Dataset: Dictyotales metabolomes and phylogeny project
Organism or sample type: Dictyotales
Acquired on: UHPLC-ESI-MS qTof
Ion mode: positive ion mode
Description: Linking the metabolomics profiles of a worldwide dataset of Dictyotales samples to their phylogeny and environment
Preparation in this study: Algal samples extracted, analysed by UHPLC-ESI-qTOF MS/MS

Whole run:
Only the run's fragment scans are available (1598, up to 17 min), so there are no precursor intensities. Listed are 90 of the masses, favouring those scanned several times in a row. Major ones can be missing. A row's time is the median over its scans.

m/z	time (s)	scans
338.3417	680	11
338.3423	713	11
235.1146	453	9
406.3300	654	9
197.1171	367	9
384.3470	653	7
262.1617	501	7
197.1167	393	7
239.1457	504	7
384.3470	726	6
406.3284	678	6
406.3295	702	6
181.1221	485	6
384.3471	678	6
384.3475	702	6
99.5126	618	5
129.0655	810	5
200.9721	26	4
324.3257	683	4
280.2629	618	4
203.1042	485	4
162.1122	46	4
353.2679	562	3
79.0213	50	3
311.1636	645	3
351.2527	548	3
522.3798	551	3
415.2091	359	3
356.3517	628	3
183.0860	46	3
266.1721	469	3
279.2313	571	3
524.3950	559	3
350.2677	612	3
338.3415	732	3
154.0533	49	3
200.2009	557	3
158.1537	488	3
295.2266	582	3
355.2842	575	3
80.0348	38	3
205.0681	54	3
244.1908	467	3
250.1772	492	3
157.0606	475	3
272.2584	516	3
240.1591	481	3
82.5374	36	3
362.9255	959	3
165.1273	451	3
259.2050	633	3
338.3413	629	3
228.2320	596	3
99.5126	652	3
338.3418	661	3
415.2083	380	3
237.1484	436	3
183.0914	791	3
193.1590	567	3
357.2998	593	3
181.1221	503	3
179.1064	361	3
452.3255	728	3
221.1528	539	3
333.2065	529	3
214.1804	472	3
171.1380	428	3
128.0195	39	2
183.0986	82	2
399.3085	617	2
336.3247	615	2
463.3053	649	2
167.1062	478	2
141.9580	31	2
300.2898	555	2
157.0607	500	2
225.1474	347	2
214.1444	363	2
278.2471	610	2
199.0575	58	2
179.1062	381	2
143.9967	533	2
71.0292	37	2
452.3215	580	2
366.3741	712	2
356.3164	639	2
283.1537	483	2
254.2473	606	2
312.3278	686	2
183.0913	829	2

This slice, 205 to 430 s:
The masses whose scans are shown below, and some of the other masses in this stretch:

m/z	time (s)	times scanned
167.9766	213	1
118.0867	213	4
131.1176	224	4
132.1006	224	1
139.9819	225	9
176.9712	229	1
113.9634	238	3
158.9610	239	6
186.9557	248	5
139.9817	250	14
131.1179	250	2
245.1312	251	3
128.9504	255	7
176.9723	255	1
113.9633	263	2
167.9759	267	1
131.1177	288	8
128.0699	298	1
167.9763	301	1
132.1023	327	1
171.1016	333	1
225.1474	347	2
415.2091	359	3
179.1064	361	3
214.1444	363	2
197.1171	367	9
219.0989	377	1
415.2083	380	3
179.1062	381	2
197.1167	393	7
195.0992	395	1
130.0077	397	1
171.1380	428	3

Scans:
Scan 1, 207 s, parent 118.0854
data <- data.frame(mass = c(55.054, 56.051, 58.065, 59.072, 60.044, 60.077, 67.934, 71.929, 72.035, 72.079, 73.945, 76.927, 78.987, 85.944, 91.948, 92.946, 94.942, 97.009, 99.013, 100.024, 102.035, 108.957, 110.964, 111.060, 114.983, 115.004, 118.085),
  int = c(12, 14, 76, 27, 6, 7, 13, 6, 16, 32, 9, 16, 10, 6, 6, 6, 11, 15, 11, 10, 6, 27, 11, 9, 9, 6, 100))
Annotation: Best ion formula, uncertain: C5H12NO2+.

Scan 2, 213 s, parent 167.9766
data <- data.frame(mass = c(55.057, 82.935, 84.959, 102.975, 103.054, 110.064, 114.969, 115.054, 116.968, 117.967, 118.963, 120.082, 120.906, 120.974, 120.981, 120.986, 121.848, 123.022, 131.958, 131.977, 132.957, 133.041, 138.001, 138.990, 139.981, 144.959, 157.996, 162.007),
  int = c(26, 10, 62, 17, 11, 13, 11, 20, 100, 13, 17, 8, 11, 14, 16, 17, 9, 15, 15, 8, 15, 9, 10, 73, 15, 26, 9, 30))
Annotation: Likely inorganic or metal-containing ion.

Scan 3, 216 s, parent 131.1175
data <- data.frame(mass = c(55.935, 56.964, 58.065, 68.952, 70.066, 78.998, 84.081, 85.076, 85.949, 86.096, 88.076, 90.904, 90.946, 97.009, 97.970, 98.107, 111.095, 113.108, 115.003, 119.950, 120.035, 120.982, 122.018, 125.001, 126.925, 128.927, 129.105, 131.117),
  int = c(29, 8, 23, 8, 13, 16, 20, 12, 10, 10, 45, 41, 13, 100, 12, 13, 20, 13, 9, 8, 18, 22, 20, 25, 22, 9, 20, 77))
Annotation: C6H15N2O+; most likely C6H14N2O as [M+H]+. No structure assigned. Much of the strong signal is not assigned to this ion.

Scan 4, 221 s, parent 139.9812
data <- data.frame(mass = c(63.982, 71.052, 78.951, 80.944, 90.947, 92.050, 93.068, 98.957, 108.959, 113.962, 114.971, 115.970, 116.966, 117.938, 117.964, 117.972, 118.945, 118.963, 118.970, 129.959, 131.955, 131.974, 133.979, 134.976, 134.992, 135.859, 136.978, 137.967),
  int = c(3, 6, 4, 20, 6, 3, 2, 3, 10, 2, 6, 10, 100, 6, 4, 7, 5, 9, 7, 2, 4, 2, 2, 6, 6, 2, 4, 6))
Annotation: Likely inorganic or metal-containing ion.

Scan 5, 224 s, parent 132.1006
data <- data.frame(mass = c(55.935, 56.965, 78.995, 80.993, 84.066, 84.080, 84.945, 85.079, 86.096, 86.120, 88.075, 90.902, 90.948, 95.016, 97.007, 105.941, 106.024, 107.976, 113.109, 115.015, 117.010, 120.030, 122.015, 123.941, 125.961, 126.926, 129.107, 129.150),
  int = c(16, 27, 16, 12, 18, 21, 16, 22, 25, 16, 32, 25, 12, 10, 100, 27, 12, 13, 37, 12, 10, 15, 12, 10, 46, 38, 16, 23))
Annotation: Mass differences fit CH2O2 to 86.096. Fragments with one fitting formula: 88.075 C4H10NO+, 86.096 C5H12N+, 84.080 C5H10N+. Often a marker: 86.096 (leucine or isoleucine immonium), 84.080 (lysine or pipecolate immonium); isomers are possible.

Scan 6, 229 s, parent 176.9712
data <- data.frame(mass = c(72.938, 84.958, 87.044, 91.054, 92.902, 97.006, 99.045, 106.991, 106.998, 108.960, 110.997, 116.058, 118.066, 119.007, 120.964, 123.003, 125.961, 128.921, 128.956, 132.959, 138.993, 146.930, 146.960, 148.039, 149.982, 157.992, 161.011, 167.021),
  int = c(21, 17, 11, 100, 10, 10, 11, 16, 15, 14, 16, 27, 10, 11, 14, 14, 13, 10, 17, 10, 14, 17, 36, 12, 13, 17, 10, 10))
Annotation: Mass differences fit CH2O to 146.960, HPO3 to 97.006.

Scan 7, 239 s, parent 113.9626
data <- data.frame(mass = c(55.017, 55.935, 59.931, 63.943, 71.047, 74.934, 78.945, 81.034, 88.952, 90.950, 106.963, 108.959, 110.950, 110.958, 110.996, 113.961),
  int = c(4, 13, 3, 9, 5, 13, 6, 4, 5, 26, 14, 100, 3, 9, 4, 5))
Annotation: Likely inorganic or metal-containing ion.

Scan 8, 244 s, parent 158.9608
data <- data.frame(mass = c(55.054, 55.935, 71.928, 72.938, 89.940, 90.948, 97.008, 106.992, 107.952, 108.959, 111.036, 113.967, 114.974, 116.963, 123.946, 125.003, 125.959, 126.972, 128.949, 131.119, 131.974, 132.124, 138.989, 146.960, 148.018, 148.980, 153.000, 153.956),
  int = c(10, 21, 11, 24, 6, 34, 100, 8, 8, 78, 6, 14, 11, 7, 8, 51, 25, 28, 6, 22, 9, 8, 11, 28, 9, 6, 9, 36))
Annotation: Likely inorganic or metal-containing ion.

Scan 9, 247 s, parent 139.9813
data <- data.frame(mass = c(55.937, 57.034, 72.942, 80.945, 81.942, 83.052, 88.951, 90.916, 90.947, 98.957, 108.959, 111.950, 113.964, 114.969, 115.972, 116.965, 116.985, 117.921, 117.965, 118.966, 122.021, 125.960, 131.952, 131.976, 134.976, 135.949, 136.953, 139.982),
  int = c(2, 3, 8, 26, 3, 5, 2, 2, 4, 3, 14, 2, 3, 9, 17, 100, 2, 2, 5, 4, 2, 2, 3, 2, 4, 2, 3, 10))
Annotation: Likely inorganic or metal-containing ion.

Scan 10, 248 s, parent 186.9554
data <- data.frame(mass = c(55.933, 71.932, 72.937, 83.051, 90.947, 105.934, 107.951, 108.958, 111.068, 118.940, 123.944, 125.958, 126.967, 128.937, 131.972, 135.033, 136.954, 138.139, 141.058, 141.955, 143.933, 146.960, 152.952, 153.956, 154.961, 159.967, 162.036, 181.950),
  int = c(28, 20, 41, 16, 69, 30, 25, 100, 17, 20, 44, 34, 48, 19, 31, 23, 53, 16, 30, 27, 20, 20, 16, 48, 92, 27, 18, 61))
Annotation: Likely inorganic or metal-containing ion.

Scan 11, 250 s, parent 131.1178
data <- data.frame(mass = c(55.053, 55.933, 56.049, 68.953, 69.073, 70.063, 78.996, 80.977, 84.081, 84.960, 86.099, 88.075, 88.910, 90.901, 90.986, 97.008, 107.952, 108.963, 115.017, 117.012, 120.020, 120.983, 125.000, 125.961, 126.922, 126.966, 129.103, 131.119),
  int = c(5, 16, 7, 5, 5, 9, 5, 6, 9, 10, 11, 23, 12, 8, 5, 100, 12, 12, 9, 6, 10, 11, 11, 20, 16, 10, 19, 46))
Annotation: C6H15N2O+; most likely C6H14N2O as [M+H]+. No structure assigned. Much of the strong signal is not assigned to this ion.

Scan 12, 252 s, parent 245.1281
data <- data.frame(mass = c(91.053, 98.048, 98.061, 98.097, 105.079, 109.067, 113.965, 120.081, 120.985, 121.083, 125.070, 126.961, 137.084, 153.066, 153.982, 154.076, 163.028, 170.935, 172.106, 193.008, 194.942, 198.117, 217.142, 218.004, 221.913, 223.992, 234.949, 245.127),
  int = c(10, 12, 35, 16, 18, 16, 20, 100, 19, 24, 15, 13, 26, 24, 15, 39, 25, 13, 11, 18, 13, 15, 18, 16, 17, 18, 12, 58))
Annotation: Tentatively cyclo(L-Phe-D-Pro), O=C1NC(Cc2ccccc2)C(=O)N2CCCC12 or a related isomer (C14H16N2O2, [M+H]+). Much of the strong signal is not assigned to this ion.

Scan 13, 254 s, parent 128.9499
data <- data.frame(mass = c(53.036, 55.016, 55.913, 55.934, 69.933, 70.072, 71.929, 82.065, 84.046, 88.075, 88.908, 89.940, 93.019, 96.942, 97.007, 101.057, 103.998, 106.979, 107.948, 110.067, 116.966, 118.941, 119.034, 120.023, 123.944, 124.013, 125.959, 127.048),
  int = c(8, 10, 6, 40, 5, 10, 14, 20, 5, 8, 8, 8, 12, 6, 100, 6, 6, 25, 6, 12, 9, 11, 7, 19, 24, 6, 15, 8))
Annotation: Best ion formula, uncertain: C2H3Cl2O2+. This scan alone may not settle the call. Much of the strong signal is not assigned to this ion.

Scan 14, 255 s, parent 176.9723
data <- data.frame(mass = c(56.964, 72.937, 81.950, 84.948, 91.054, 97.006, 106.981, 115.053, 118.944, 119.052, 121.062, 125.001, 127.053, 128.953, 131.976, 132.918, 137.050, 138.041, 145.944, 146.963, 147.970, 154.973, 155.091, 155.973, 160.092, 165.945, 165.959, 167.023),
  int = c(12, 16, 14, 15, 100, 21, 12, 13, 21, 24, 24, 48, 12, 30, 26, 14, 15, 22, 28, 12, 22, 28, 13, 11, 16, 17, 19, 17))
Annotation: Mass differences fit CH2O to 146.963, HPO3 to 97.006.

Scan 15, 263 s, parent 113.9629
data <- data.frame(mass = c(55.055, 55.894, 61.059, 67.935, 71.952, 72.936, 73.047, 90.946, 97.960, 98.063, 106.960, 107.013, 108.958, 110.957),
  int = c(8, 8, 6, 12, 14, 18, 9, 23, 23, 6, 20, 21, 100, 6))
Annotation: Likely inorganic or metal-containing ion.

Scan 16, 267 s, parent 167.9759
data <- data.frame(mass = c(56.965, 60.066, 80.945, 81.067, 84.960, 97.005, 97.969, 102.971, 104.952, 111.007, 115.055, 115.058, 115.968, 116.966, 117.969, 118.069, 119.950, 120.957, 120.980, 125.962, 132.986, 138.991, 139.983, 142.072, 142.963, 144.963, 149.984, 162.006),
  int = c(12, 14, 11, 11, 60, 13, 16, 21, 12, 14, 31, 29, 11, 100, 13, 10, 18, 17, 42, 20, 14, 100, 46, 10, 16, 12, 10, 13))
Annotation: Likely inorganic or metal-containing ion.

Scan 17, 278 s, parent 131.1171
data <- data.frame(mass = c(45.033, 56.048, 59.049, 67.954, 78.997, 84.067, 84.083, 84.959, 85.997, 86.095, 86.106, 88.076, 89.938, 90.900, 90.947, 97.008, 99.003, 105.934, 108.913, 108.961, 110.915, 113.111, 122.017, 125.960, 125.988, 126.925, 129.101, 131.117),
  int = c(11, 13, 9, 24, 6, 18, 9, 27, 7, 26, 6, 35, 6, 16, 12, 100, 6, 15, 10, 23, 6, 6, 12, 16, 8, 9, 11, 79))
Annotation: Ion formula C6H15N2O+; adduct and structure open. This scan alone may not settle the call. Much of the strong signal is not assigned to this ion.

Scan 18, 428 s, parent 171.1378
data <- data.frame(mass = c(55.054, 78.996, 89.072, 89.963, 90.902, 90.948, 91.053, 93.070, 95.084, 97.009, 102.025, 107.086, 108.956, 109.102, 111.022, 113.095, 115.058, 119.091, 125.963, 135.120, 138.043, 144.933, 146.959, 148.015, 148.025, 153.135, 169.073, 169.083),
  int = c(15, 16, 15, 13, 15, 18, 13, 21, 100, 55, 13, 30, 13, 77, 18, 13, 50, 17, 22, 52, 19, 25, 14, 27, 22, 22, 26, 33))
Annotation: Best ion formula, uncertain: C10H19O2+. Much of the strong signal is not assigned to this ion.

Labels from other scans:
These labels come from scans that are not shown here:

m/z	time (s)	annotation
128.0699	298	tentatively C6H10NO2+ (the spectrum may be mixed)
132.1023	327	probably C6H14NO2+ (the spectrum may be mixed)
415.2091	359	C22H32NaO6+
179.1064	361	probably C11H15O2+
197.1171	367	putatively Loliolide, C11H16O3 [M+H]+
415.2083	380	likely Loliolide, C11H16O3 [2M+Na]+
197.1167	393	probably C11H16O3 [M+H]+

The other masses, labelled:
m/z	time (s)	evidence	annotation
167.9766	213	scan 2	probably an inorganic or metal-containing ion
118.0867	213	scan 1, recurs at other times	tentatively C5H12NO2+ (perhaps background, or a peak's tail)
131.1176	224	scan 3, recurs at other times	probably C6H14N2O [M+H]+ (the spectrum may be mixed) (perhaps background, or a peak's tail)
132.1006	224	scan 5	no label
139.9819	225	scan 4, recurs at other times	probably an inorganic or metal-containing ion (perhaps background, or a peak's tail)
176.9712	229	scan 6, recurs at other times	no label (perhaps background, or a peak's tail)
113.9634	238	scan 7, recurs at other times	probably an inorganic or metal-containing ion (perhaps background, or a peak's tail)
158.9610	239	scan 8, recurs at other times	probably an inorganic or metal-containing ion (perhaps background, or a peak's tail)
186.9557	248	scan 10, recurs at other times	probably an inorganic or metal-containing ion (perhaps background, or a peak's tail)
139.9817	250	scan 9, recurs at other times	probably an inorganic or metal-containing ion (perhaps background, or a peak's tail)
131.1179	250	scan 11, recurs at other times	probably C6H14N2O [M+H]+ (the spectrum may be mixed) (perhaps background, or a peak's tail)
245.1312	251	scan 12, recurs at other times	tentatively cyclo(L-Phe-D-Pro) or an isomer, C14H16N2O2 [M+H]+ (the spectrum may be mixed) (perhaps background, or a peak's tail)
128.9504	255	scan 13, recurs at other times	tentatively C2H3Cl2O2+ (the spectrum may be mixed) (perhaps background, or a peak's tail)
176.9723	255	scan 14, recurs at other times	no label (perhaps background, or a peak's tail)
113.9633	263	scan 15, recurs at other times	probably an inorganic or metal-containing ion (perhaps background, or a peak's tail)
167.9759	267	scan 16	probably an inorganic or metal-containing ion
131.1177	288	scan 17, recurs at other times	probably C6H15N2O+ (the spectrum may be mixed) (perhaps background, or a peak's tail)
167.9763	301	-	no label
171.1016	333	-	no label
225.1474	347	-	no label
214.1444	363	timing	probably [M+NH4]+ of the molecule that gives 197.1171 (putatively Loliolide)
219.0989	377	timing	probably [M+Na]+ of the molecule that gives 415.2083 (likely Loliolide)
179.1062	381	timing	probably [M+H-H2O]+ of the molecule that gives 415.2083 (likely Loliolide)
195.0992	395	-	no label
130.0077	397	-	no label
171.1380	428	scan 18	tentatively C10H19O2+ (the spectrum may be mixed)

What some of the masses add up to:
- At 367 s, 2 masses probably come from one molecule, putatively Loliolide (C11H16O3): 197.1171 [M+H]+ and 214.1444 [M+NH4]+.
- At 380 s, 3 masses probably come from one molecule, likely Loliolide (C11H16O3): 415.2083 [2M+Na]+, 219.0989 [M+Na]+ and 179.1062 [M+H-H2O]+.